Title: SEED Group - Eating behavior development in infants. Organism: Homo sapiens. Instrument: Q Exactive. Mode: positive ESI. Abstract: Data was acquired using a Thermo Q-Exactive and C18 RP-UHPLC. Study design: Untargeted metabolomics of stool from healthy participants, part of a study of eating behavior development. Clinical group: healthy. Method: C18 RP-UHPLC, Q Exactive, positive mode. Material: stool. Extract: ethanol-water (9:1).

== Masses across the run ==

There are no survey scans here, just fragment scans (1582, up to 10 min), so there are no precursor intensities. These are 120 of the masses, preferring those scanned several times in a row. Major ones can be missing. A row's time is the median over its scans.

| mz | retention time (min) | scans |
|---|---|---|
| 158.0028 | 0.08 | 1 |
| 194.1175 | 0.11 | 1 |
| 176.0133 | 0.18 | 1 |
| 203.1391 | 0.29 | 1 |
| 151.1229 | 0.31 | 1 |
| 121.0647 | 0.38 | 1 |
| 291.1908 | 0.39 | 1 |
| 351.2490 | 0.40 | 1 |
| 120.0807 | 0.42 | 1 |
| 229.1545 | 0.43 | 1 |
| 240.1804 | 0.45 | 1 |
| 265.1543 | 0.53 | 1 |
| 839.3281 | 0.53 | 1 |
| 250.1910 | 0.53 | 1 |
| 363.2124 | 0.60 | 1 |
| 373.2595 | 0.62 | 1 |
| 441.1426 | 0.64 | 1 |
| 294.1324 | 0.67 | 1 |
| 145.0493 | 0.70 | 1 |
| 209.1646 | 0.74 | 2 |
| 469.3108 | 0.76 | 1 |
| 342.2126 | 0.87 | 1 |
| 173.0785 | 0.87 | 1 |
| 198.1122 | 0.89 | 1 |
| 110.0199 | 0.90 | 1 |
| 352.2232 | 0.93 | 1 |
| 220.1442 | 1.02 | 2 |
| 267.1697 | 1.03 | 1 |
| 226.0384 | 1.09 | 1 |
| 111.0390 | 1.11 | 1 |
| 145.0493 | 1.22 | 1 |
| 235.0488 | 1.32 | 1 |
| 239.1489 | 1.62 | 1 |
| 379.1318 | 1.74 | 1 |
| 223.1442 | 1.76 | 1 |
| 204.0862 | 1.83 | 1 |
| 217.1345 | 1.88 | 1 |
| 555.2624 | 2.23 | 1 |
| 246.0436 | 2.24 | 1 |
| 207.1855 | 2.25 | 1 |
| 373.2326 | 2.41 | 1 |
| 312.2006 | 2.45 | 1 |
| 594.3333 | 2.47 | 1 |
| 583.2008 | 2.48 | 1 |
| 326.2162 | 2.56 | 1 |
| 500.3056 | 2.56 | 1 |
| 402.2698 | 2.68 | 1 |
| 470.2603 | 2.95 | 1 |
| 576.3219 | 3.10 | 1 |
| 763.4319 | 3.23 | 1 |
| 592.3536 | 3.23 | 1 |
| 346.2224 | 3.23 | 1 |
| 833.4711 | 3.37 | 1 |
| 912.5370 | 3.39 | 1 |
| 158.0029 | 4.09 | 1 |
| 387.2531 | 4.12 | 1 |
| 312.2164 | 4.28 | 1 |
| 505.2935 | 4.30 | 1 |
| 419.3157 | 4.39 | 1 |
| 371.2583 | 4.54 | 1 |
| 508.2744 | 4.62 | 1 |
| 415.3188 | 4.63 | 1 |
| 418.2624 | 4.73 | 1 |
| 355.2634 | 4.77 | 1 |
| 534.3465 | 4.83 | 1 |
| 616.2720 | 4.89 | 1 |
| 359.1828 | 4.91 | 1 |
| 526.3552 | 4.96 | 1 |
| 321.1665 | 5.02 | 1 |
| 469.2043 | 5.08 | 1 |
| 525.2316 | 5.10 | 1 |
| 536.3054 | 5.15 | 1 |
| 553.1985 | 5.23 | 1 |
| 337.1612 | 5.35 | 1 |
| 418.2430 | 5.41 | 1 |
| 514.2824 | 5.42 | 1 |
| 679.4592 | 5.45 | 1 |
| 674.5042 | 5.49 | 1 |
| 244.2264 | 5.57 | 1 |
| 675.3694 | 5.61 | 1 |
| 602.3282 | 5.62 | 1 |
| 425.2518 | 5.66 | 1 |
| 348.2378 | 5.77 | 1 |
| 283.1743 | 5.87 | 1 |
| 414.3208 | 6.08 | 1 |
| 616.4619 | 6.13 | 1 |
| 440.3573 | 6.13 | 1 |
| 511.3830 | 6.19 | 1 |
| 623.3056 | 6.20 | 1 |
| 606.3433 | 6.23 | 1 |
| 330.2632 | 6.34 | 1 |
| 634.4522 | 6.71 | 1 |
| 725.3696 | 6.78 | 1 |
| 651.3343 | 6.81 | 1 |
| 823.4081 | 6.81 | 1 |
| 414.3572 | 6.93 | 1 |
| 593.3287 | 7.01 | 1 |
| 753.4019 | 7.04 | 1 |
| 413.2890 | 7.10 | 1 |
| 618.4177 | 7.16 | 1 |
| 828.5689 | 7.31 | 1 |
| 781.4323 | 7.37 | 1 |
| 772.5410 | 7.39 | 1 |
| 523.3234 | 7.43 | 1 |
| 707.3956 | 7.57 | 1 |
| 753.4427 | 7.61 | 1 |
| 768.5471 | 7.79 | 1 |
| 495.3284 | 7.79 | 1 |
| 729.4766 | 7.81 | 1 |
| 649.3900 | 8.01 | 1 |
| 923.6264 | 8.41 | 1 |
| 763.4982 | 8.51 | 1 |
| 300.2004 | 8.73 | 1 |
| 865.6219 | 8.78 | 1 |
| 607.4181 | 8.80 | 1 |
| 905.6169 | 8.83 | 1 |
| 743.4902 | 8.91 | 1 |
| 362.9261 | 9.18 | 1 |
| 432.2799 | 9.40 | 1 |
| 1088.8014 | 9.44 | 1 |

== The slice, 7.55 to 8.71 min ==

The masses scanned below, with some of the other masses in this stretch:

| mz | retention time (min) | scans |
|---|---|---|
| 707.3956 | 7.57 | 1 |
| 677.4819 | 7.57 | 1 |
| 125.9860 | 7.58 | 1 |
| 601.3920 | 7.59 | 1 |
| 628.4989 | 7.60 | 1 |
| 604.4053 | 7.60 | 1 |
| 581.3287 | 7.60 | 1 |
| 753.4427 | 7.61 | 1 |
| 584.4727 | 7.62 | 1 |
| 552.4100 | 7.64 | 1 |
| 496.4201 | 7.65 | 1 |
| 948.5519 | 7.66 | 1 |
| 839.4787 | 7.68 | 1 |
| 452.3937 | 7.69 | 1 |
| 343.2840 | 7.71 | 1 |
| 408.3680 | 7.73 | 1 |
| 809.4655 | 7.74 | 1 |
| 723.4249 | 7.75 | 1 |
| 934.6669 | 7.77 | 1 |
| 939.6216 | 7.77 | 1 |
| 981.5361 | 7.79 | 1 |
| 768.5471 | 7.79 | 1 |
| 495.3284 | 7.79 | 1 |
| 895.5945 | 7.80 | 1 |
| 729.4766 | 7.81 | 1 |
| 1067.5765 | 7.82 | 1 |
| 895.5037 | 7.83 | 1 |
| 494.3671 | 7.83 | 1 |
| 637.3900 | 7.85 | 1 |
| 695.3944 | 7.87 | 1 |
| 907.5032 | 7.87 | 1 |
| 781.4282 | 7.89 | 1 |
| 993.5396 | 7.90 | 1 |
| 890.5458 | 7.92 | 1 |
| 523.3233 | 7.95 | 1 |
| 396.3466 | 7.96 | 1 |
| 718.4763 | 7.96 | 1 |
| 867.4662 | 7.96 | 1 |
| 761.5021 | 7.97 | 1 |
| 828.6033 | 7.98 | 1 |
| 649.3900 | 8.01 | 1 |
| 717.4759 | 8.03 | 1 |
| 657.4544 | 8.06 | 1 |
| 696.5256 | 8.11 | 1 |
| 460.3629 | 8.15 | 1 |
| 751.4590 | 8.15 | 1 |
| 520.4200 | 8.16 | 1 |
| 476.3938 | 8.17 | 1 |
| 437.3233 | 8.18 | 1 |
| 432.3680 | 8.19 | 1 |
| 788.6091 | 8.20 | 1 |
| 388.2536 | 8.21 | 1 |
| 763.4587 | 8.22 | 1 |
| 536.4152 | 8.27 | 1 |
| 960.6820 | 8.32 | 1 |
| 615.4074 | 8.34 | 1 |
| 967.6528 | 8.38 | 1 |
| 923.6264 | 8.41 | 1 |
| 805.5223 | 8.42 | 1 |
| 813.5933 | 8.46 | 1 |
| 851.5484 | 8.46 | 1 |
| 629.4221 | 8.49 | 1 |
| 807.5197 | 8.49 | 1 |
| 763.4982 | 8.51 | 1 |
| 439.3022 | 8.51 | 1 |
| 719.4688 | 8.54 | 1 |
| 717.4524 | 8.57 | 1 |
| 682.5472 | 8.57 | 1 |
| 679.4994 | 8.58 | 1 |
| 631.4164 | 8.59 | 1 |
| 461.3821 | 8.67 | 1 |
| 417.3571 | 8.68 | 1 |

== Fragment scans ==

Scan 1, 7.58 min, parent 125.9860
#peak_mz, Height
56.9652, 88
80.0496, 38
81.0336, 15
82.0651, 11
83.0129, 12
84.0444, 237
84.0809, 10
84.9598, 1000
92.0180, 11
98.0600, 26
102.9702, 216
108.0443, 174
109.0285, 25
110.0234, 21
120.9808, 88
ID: Likely calcium adduct ion: CaC3H4NO2+.

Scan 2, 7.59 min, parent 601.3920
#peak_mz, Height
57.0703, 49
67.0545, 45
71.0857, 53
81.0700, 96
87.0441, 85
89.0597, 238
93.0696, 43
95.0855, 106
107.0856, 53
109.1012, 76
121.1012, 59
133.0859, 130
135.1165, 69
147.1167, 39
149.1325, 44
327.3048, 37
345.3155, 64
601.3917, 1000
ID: Likely formula C30H58O10 ([M+Na]+, ion C30H58NaO10+). Another ion of the same compound would help confirm this.
Peak assignments: 57.0703: C4H9+ | 67.0545: C5H7+ | 71.0857: C5H11+ | 81.0700: C6H9+ | 87.0441: C4H7O2+ | 89.0597: C4H9O2+ | 93.0696: C7H9+ | 95.0855: C7H11+ | 107.0856: C8H11+ | 109.1012: C8H13+ | 121.1012: C9H13+ | 135.1165: C10H15+ | 147.1167: C11H15+ | 149.1325: C11H17+ | 327.3048: C24H39+ | 601.3917: C30H58NaO10+ (precursor)

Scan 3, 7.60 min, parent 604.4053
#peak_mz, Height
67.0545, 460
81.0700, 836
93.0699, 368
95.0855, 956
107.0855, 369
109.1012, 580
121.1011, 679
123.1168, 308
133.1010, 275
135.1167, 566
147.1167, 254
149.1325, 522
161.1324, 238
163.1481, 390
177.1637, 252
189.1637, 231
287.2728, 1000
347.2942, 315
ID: Tentative composition C31H58NO10+.
Peak assignments: 67.0545: C5H7+ | 81.0700: C6H9+ | 93.0699: C7H9+ | 95.0855: C7H11+ | 107.0855: C8H11+ | 109.1012: C8H13+ | 121.1011: C9H13+ | 123.1168: C9H15+ | 135.1167: C10H15+ | 147.1167: C11H15+ | 149.1325: C11H17+ | 161.1324: C12H17+ | 163.1481: C12H19+ | 177.1637: C13H21+ | 189.1637: C14H21+ | 287.2728: C21H35+ | 347.2942: C23H39O2+

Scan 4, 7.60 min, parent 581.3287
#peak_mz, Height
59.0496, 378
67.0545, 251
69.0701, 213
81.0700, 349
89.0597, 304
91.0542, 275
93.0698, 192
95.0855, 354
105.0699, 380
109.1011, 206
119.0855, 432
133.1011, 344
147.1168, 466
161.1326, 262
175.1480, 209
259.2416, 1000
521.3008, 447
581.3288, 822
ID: Small ions: 161.1326 C12H17+, 147.1168 C11H15+, 119.0855 C9H11+, 109.1011 C8H13+, 105.0699 C8H9+, 95.0855 C7H11+, 93.0698 C7H9+, 91.0542 C7H7+, 89.0597 C4H9O2+, 81.0700 C6H9+, 69.0701 C5H9+, 67.0545 C5H7+, 59.0496 C3H7O+.

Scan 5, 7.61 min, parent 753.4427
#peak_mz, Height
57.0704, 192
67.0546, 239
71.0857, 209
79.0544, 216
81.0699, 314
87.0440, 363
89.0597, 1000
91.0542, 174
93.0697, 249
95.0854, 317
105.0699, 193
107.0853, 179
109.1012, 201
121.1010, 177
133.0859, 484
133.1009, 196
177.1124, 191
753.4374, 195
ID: Ranked ion formulas (unconfirmed): C40H65O13+ 0.51. Top candidate: [M+H]+ of C40H64O13. Assuming C40H65O13+: assigned product ions: 177.1124 C8H17O4+, 121.1010 C9H13+, 109.1012 C8H13+, 107.0853 C8H11+, 105.0699 C8H9+, 95.0854 C7H11+, 93.0697 C7H9+, 91.0542 C7H7+, 89.0597 C4H9O2+, 87.0440 C4H7O2+, 81.0699 C6H9+, 79.0544 C6H7+, 71.0857 C5H11+, 67.0546 C5H7+, 57.0704 C4H9+.

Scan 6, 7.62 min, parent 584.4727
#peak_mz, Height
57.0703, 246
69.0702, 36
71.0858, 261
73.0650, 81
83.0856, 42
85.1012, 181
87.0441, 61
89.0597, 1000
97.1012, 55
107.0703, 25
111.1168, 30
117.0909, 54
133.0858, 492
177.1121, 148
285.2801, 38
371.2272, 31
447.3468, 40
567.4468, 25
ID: Tentatively CCCCCCCCCCCCCCOCCOCCOCCOCCOCCOCCOCCOCCO or a related isomer (C30H62O9, [M+NH4]+). Class: Organooxygen compounds.
Peak assignments: 57.0703: C4H9+ | 71.0858: C5H11+ | 73.0650: C4H9O+ | 83.0856: C6H11+ | 85.1012: C6H13+ | 87.0441: C4H7O2+ | 89.0597: C4H9O2+ | 97.1012: C7H13+ | 117.0909: C6H13O2+ | 177.1121: C8H17O4+

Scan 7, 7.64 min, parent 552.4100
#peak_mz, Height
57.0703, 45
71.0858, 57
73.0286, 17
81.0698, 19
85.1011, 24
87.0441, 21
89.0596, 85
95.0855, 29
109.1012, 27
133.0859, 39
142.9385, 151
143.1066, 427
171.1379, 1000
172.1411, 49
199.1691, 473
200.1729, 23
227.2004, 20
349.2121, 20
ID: Tentatively CCCCCCCC(=O)OCCOCCOCCOCCOCCOCCOC(=O)CCCCCCC or a related isomer (C28H54O9, [M+NH4]+).
Structure candidates for C28H54O9 [M+NH4]+, most likely first: CCCCCCCC(=O)OCCOCCOCCOCCOCCOCCOC(=O)CCCCCCC, p=0.42 | CCCCCCCCCC(=O)OCCOCCOCCOCCOCCOCCOC(=O)CCCCC, p=0.30 | CCCCCCCC(=O)OCCOCCOCCOCCOCCOCCOC(=O)C(CC)CCCC, p=0.05 | not listed, p=0.23
Peak assignments: 57.0703: C4H9+ | 71.0858: C5H11+ | 89.0596: C4H9O2+ | 143.1066: C8H15O2+ | 171.1379: C10H19O2+ | 199.1691: C12H23O2+

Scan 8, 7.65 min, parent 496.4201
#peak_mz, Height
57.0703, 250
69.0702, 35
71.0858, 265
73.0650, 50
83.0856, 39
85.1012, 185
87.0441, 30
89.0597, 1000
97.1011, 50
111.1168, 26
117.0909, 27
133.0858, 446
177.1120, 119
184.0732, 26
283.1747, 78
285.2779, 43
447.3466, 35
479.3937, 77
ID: Tentatively 3,6,9,12,15,18-Hexaoxadotriacontan-1-ol, CCCCCCCCCCCCCCOCCOCCOCCOCCOCCOCCO or a related isomer (C26H54O7, [M+NH4]+). Class: Organooxygen compounds.
Peak assignments: 57.0703: C4H9+ | 71.0858: C5H11+ | 73.0650: C4H9O+ | 85.1012: C6H13+ | 97.1011: C7H13+ | 283.1747: C12H27O7+ | 479.3937: C26H55O7+ (loss of NH3)

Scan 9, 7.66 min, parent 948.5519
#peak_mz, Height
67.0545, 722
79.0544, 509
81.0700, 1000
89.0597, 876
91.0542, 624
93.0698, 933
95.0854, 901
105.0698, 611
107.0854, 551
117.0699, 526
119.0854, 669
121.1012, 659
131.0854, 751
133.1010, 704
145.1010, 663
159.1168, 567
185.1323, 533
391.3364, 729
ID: Tentative composition C47H82NO18+.
Peak assignments: 67.0545: C5H7+ | 79.0544: C6H7+ | 81.0700: C6H9+ | 89.0597: C4H9O2+ | 91.0542: C7H7+ | 93.0698: C7H9+ | 95.0854: C7H11+ | 105.0698: C8H9+ | 107.0854: C8H11+ | 117.0699: C9H9+ | 119.0854: C9H11+ | 121.1012: C9H13+ | 131.0854: C10H11+ | 145.1010: C11H13+ | 159.1168: C12H15+ | 185.1323: C14H17+ | 391.3364: C29H43+

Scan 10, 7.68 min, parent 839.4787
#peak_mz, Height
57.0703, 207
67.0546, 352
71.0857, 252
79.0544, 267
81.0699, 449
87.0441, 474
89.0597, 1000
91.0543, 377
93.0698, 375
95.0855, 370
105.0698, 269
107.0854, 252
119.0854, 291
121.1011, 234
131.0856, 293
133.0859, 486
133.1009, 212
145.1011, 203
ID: Small ions: 145.1011 C11H13+, 131.0856 C10H11+, 121.1011 C9H13+, 119.0854 C9H11+, 107.0854 C8H11+, 105.0698 C8H9+, 95.0855 C7H11+, 93.0698 C7H9+, 91.0543 C7H7+, 89.0597 C4H9O2+, 87.0441 C4H7O2+, 81.0699 C6H9+, 79.0544 C6H7+, 71.0857 C5H11+, 67.0546 C5H7+, 57.0703 C4H9+.

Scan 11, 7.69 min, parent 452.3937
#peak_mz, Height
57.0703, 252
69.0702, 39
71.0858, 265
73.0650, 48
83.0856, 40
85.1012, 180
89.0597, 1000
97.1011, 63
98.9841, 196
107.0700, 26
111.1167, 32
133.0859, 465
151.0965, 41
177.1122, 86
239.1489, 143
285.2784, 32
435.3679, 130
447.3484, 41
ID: Tentatively CCCCCCCCCCCCCCOCCOCCOCCOCCOCCO or a related isomer (C24H50O6, [M+NH4]+). Class: Organooxygen compounds.
Peak assignments: 57.0703: C4H9+ | 71.0858: C5H11+ | 73.0650: C4H9O+ | 83.0856: C6H11+ | 85.1012: C6H13+ | 97.1011: C7H13+ | 151.0965: C6H15O4+ | 239.1489: C10H23O6+ | 435.3679: C24H51O6+ (loss of NH3)

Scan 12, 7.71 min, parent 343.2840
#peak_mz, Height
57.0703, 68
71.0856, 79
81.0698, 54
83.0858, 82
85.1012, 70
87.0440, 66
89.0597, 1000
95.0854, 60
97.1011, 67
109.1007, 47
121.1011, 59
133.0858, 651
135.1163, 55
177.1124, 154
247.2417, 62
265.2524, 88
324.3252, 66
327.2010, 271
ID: Tentatively 9-acetyloxyoctadecanoic acid, CCCCCCCCCC(CCCCCCCC(=O)O)OC(C)=O or a related isomer (C20H38O4, [M+H]+).
Structure candidates for C20H38O4 [M+H]+, most likely first: 9-acetyloxyoctadecanoic acid, CCCCCCCCCC(CCCCCCCC(=O)O)OC(C)=O, p=0.10 | 10-acetyloxyoctadecanoic acid, CCCCCCCCC(CCCCCCCCC(=O)O)OC(C)=O, p=0.05 | 8-acetyloxyoctadecanoic acid, CCCCCCCCCCC(CCCCCCC(=O)O)OC(C)=O, p=0.04 | not listed, p=0.81
Peak assignments: 57.0703: C4H9+ | 71.0856: C5H11+ | 81.0698: C6H9+ | 83.0858: C6H11+ | 85.1012: C6H13+ | 87.0440: C4H7O2+ | 95.0854: C7H11+ | 97.1011: C7H13+ | 109.1007: C8H13+ | 121.1011: C9H13+ | 135.1163: C10H15+ | 247.2417: C18H31+ | 265.2524: C18H33O+ (loss of C2H6O3)

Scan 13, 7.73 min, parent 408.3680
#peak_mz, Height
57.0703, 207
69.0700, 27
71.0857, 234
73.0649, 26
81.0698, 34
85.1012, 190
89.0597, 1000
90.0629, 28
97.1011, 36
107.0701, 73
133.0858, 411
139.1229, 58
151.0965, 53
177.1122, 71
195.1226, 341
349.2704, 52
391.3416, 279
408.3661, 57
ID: Tentatively 2-[2-[2-(2-tetradecoxyethoxy)ethoxy]ethoxy]ethanol, CCCCCCCCCCCCCCOCCOCCOCCOCCO or a related isomer (C22H46O5, [M+NH4]+). Class: Organooxygen compounds.
Peak assignments: 57.0703: C4H9+ | 71.0857: C5H11+ | 85.1012: C6H13+ | 107.0701: C4H11O3+ | 151.0965: C6H15O4+ | 195.1226: C8H19O5+ | 391.3416: C22H47O5+ (loss of NH3) | 408.3661: C22H50NO5+ (precursor)

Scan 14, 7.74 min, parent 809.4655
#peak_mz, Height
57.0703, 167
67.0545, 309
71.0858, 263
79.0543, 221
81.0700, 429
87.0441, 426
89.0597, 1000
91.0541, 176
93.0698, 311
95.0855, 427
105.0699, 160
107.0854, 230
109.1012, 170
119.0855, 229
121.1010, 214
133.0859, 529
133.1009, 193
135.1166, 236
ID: Small ions: 135.1166 C10H15+, 121.1010 C9H13+, 119.0855 C9H11+, 109.1012 C8H13+, 107.0854 C8H11+, 105.0699 C8H9+, 95.0855 C7H11+, 93.0698 C7H9+, 91.0541 C7H7+, 89.0597 C4H9O2+, 87.0441 C4H7O2+, 81.0700 C6H9+, 79.0543 C6H7+, 71.0858 C5H11+, 67.0545 C5H7+, 57.0703 C4H9+. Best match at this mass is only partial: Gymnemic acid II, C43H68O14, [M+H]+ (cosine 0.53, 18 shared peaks). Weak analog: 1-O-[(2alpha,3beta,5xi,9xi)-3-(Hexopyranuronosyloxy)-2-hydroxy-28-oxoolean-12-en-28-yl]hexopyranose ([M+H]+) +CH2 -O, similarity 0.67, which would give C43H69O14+.

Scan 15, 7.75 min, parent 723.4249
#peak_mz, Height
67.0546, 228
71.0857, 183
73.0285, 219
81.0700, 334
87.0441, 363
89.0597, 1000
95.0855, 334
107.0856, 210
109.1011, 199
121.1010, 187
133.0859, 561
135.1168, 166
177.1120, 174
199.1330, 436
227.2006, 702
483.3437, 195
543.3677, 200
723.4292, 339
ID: Small ions: 135.1168 C10H15+, 121.1010 C9H13+, 109.1011 C8H13+, 107.0856 C8H11+, 95.0855 C7H11+, 89.0597 C4H9O2+, 87.0441 C4H7O2+, 81.0700 C6H9+, 73.0285 C3H5O2+, 71.0857 C5H11+, 67.0546 C5H7+.

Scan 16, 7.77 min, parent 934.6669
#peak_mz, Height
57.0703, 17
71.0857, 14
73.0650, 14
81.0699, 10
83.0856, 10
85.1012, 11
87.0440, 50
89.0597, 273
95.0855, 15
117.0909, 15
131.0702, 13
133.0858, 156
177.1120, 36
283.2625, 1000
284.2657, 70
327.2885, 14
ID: Likely CCCCCCCCCCCCCCCC(=O)OCCOCCOCCOCCOCCOCCOCCOCCOCCOCCOCCOCCOCCOCCOCCO or a close isomer (C46H92O17, [M+NH4]+). Class: Fatty Acyls.
Peak assignments: 87.0440: C4H7O2+ | 89.0597: C4H9O2+ | 283.2625: C18H35O2+

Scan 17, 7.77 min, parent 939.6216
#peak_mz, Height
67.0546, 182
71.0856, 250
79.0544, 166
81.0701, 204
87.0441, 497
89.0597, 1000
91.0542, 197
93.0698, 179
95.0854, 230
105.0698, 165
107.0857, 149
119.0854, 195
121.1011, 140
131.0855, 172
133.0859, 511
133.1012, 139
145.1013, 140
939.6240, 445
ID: Appears at about the same time as scan 16, and the two masses fit one molecule, C46H92O17, as [M+NH4]+ there and [M+Na]+ here. Tentatively CCCCCCCCCCCCCCCC(=O)OCCOCCOCCOCCOCCOCCOCCOCCOCCOCCOCCOCCOCCOCCOCCO or a related isomer (C46H92O17, [M+Na]+). Class: Fatty Acyls. Another ion of the same compound would help confirm this.
Peak assignments: 67.0546: C5H7+ | 71.0856: C5H11+ | 79.0544: C6H7+ | 81.0701: C6H9+ | 87.0441: C4H7O2+ | 89.0597: C4H9O2+ | 91.0542: C7H7+ | 93.0698: C7H9+ | 95.0854: C7H11+ | 105.0698: C8H9+ | 107.0857: C8H11+ | 119.0854: C9H11+ | 121.1011: C9H13+ | 131.0855: C10H11+ | 145.1013: C11H13+ | 939.6240: C46H92NaO17+ (precursor)

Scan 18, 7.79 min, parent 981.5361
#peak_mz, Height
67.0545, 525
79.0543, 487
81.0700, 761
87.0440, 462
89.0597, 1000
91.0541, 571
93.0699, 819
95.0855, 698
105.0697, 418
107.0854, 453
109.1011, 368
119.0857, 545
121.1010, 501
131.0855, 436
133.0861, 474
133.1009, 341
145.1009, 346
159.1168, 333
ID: Small ions: 159.1168 C12H15+, 145.1009 C11H13+, 131.0855 C10H11+, 121.1010 C9H13+, 119.0857 C9H11+, 109.1011 C8H13+, 107.0854 C8H11+, 105.0697 C8H9+, 95.0855 C7H11+, 93.0699 C7H9+, 91.0541 C7H7+, 89.0597 C4H9O2+, 87.0440 C4H7O2+, 81.0700 C6H9+, 79.0543 C6H7+, 67.0545 C5H7+.

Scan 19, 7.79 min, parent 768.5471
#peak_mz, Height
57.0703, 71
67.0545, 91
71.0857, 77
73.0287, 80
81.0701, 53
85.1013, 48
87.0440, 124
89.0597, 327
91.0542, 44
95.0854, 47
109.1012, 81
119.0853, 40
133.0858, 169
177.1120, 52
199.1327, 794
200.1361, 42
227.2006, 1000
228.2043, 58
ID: Likely formula C39H74O13 ([M+NH4]+, ion C39H78NO13+).
Peak assignments: 57.0703: C4H9+ | 67.0545: C5H7+ | 71.0857: C5H11+ | 73.0287: C3H5O2+ | 81.0701: C6H9+ | 85.1013: C6H13+ | 87.0440: C4H7O2+ | 89.0597: C4H9O2+ | 91.0542: C7H7+ | 95.0854: C7H11+ | 109.1012: C8H13+ | 119.0853: C9H11+ | 177.1120: C8H17O4+ | 199.1327: C11H19O3+ | 227.2006: C14H27O2+

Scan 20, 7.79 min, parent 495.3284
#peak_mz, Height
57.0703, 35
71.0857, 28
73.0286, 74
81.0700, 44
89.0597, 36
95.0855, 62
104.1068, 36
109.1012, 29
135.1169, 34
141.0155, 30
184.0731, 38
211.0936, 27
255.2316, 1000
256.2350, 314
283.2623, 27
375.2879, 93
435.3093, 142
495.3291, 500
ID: Likely formula C26H48O7 ([M+Na]+, ion C26H48NaO7+). A better scan would help confirm this.
Peak assignments: 73.0286: C3H5O2+ | 81.0700: C6H9+ | 95.0855: C7H11+ | 255.2316: C16H31O2+ | 495.3291: C26H48NaO7+ (precursor)

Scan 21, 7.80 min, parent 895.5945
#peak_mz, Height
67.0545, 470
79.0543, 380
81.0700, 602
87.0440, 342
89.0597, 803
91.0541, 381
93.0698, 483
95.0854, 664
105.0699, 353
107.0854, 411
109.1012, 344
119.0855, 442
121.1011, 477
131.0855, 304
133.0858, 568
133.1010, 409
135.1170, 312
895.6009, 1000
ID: Tentatively CCCCCCCCCCCCCCCC(=O)OCCOCCOCCOCCOCCOCCOCCOCCOCCOCCOCCOCCOCCOCCO or a related isomer (C44H88O16, [M+Na]+). Another ion of the same compound would help confirm this.
Peak assignments: 67.0545: C5H7+ | 79.0543: C6H7+ | 81.0700: C6H9+ | 87.0440: C4H7O2+ | 89.0597: C4H9O2+ | 91.0541: C7H7+ | 93.0698: C7H9+ | 95.0854: C7H11+ | 105.0699: C8H9+ | 107.0854: C8H11+ | 109.1012: C8H13+ | 119.0855: C9H11+ | 121.1011: C9H13+ | 131.0855: C10H11+ | 135.1170: C10H15+ | 895.6009: C44H88NaO16+ (precursor)

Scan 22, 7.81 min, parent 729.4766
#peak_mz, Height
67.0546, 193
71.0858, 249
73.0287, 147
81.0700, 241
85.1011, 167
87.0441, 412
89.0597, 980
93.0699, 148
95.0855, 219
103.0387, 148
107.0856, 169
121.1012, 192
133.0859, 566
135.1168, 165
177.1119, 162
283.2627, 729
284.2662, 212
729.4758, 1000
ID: Likely formula C37H70O12 ([M+Na]+, ion C37H70NaO12+). Another ion of the same compound would help confirm this.
Peak assignments: 67.0546: C5H7+ | 71.0858: C5H11+ | 73.0287: C3H5O2+ | 81.0700: C6H9+ | 85.1011: C6H13+ | 87.0441: C4H7O2+ | 89.0597: C4H9O2+ | 93.0699: C7H9+ | 95.0855: C7H11+ | 103.0387: C4H7O3+ | 107.0856: C8H11+ | 121.1012: C9H13+ | 135.1168: C10H15+ | 177.1119: C8H17O4+ | 283.2627: C18H35O2+ | 729.4758: C37H70NaO12+ (precursor)

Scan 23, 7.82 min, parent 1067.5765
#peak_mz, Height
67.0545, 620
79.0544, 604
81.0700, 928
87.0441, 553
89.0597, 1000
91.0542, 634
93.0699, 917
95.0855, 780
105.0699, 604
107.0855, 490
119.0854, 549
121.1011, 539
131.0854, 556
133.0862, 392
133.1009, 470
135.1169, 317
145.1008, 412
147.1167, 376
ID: Small ions: 147.1167 C11H15+, 145.1008 C11H13+, 135.1169 C10H15+, 131.0854 C10H11+, 121.1011 C9H13+, 119.0854 C9H11+, 107.0855 C8H11+, 105.0699 C8H9+, 95.0855 C7H11+, 93.0699 C7H9+, 91.0542 C7H7+, 89.0597 C4H9O2+, 87.0441 C4H7O2+, 81.0700 C6H9+, 79.0544 C6H7+, 67.0545 C5H7+.

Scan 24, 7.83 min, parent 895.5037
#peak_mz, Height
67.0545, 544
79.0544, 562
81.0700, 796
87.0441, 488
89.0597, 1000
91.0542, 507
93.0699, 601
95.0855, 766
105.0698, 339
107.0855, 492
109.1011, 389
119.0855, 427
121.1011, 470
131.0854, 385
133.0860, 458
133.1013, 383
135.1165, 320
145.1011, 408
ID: Small ions: 145.1011 C11H13+, 135.1165 C10H15+, 131.0854 C10H11+, 121.1011 C9H13+, 119.0855 C9H11+, 109.1011 C8H13+, 107.0855 C8H11+, 105.0698 C8H9+, 95.0855 C7H11+, 93.0699 C7H9+, 91.0542 C7H7+, 89.0597 C4H9O2+, 87.0441 C4H7O2+, 81.0700 C6H9+, 79.0544 C6H7+, 67.0545 C5H7+.

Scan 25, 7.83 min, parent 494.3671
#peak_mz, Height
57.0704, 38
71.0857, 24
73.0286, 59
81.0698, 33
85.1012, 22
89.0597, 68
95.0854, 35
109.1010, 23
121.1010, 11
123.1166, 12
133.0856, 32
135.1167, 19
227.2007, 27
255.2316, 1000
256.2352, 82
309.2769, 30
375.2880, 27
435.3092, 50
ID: Small ions: 89.0597 C4H9O2+, 73.0286 C3H5O2+. Ranked ion formulas (unconfirmed): C25H52NO8+ 0.42; C29H52NO3S+ 0.10.

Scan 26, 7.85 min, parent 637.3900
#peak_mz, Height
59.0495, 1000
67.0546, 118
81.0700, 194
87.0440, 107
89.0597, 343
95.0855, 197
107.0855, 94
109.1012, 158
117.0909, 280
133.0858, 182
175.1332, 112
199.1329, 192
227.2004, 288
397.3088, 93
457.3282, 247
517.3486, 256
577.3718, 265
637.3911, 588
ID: Precursor loses C6H12O6 to 457.3282. Small ions: 117.0909 C6H13O2+, 109.1012 C8H13+, 107.0855 C8H11+, 95.0855 C7H11+, 89.0597 C4H9O2+, 87.0440 C4H7O2+, 81.0700 C6H9+, 67.0546 C5H7+, 59.0495 C3H7O+. Ranked ion formulas (unconfirmed): C30H57N2O12+ 0.13.

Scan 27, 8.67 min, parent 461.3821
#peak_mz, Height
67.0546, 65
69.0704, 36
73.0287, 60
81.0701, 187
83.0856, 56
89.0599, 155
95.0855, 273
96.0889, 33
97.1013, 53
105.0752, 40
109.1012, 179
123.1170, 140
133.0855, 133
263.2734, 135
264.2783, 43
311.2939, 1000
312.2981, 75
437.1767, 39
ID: Likely formula C26H52O6 ([M+H]+, ion C26H53O6+).
Structure candidates for C26H52O6 [M+H]+, most likely first: 2-[2-[2-(2-hydroxyethoxy)ethoxy]ethoxy]ethyl octadecanoate, CCCCCCCCCCCCCCCCCC(=O)OCCOCCOCCOCCO, p=0.42 | not listed, p=0.58
Peak assignments: 67.0546: C5H7+ | 73.0287: C3H5O2+ | 81.0701: C6H9+ | 83.0856: C6H11+ | 95.0855: C7H11+ | 97.1013: C7H13+ | 109.1012: C8H13+ | 123.1170: C9H15+ | 311.2939: C20H39O2+

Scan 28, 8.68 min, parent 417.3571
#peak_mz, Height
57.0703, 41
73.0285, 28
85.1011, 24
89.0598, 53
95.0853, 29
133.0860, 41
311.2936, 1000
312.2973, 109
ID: Likely formula C24H48O5 ([M+H]+, ion C24H49O5+). Class: Fatty Acyls.
Structure candidates for C24H48O5 [M+H]+, most likely first: 2-[2-(2-hydroxyethoxy)ethoxy]ethyl octadecanoate, CCCCCCCCCCCCCCCCCC(=O)OCCOCCOCCO, p=0.50 | 2-[2-(2-hydroxyethoxy)ethoxy]ethyl 16-methylheptadecanoate, CC(C)CCCCCCCCCCCCCCC(=O)OCCOCCOCCO, p=0.19 | not listed, p=0.31
Peak assignments: 57.0703: C4H9+ | 311.2936: C20H39O2+

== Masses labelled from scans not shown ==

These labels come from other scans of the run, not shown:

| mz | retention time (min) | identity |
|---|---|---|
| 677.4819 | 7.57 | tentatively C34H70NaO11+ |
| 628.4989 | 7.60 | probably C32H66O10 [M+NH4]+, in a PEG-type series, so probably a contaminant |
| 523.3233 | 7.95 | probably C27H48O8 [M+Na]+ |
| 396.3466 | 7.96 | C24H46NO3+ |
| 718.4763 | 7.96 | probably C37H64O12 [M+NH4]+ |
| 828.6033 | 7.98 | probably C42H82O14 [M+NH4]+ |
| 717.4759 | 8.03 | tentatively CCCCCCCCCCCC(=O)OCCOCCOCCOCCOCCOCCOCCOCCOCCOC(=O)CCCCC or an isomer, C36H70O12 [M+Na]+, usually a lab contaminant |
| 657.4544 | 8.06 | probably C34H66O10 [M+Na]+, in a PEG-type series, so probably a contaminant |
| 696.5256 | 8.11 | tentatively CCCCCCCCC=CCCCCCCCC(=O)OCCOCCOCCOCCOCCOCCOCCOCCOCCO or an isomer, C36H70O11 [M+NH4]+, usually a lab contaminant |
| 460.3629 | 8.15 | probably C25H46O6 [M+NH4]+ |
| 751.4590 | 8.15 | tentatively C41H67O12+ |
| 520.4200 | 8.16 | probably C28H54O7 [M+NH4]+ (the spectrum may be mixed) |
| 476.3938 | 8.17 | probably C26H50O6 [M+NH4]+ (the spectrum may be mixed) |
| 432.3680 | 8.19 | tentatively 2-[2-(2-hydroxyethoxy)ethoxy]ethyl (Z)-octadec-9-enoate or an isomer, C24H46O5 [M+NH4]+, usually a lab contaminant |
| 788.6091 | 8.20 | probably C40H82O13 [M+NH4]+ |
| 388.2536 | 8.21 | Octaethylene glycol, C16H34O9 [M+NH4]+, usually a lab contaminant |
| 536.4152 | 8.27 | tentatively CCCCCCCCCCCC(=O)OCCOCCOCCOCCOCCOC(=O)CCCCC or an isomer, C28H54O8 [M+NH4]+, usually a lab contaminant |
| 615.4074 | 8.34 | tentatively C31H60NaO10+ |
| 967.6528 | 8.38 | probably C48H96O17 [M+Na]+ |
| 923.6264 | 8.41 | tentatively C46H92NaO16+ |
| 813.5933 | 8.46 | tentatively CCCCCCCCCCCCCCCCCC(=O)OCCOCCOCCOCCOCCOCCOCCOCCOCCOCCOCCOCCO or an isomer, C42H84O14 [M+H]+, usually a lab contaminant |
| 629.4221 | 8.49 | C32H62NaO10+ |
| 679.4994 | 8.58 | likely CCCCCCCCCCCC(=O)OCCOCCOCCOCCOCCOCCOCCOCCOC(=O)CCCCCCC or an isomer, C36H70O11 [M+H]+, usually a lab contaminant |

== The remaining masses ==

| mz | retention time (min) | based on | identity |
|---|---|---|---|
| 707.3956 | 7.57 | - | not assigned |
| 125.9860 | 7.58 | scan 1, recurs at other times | probably a calcium adduct ion (perhaps background, or a peak's tail) |
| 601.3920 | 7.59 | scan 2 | probably C30H58O10 [M+Na]+ |
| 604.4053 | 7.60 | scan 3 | tentatively C31H58NO10+ |
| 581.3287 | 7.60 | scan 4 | not assigned |
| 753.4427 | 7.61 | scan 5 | not assigned |
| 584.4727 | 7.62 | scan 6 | tentatively CCCCCCCCCCCCCCOCCOCCOCCOCCOCCOCCOCCOCCO or an isomer, C30H62O9 [M+NH4]+, usually a lab contaminant |
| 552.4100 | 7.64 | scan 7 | tentatively CCCCCCCC(=O)OCCOCCOCCOCCOCCOCCOC(=O)CCCCCCC or an isomer, C28H54O9 [M+NH4]+, usually a lab contaminant |
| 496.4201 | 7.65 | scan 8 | tentatively 3,6,9,12,15,18-Hexaoxadotriacontan-1-ol or an isomer, C26H54O7 [M+NH4]+, usually a lab contaminant |
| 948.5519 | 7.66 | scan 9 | tentatively C47H82NO18+ |
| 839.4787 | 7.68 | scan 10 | not assigned |
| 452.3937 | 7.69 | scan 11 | tentatively CCCCCCCCCCCCCCOCCOCCOCCOCCOCCO or an isomer, C24H50O6 [M+NH4]+, usually a lab contaminant |
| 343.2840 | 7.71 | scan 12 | tentatively 9-acetyloxyoctadecanoic acid or an isomer, C20H38O4 [M+H]+ |
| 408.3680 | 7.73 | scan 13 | tentatively 2-[2-[2-(2-tetradecoxyethoxy)ethoxy]ethoxy]ethanol or an isomer, C22H46O5 [M+NH4]+, usually a lab contaminant |
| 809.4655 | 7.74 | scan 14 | not assigned |
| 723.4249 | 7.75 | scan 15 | not assigned |
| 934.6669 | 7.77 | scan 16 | likely CCCCCCCCCCCCCCCC(=O)OCCOCCOCCOCCOCCOCCOCCOCCOCCOCCOCCOCCOCCOCCOCCO or an isomer, C46H92O17 [M+NH4]+, usually a lab contaminant |
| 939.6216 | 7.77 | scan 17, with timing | probably [M+Na]+ of the molecule that gives 934.6669 (C46H92O17), usually a lab contaminant |
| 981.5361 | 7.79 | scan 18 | not assigned |
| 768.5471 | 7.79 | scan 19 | probably C39H74O13 [M+NH4]+ |
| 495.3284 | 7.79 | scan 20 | probably C26H48O7 [M+Na]+ |
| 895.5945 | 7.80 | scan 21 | tentatively CCCCCCCCCCCCCCCC(=O)OCCOCCOCCOCCOCCOCCOCCOCCOCCOCCOCCOCCOCCOCCO or an isomer, C44H88O16 [M+Na]+, usually a lab contaminant |
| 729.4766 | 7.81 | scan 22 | probably C37H70O12 [M+Na]+ |
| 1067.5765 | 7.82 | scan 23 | not assigned |
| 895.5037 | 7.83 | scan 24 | not assigned |
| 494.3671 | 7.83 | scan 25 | not assigned |
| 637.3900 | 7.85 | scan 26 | not assigned |
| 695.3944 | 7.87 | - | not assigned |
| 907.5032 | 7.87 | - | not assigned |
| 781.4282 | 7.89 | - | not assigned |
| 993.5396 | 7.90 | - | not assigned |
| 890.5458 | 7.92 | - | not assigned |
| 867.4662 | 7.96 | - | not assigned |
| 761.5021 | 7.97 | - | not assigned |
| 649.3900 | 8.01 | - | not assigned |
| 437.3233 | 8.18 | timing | probably [M+Na]+ of the molecule that gives 432.3680 (C24H46O5), usually a lab contaminant |
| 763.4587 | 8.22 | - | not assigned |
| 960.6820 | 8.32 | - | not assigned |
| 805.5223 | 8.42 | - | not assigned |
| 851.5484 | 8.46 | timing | probably [M+K]+ of the molecule that gives 813.5933 (C42H84O14), usually a lab contaminant |
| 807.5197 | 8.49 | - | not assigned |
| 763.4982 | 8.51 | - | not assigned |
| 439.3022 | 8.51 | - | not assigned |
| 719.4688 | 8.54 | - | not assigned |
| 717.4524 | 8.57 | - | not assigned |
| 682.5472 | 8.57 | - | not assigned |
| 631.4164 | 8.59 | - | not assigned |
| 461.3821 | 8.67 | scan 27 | probably C26H52O6 [M+H]+ |
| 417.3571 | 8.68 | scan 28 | probably C24H48O5 [M+H]+ |

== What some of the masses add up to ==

- At 7.77 min, 2 masses probably come from one molecule, likely CCCCCCCCCCCCCCCC(=O)OCCOCCOCCOCCOCCOCCOCCOCCOCCOCCOCCOCCOCCOCCOCCO or an isomer (C46H92O17), usually a lab contaminant: 934.6669 [M+NH4]+ and 939.6216 [M+Na]+.
- At 8.19 min, 2 masses probably come from one molecule, tentatively 2-[2-(2-hydroxyethoxy)ethoxy]ethyl (Z)-octadec-9-enoate or an isomer (C24H46O5), usually a lab contaminant: 432.3680 [M+NH4]+ and 437.3233 [M+Na]+.
- At 8.46 min, 2 masses probably come from one molecule, tentatively CCCCCCCCCCCCCCCCCC(=O)OCCOCCOCCOCCOCCOCCOCCOCCOCCOCCOCCOCCO or an isomer (C42H84O14), usually a lab contaminant: 813.5933 [M+H]+ and 851.5484 [M+K]+.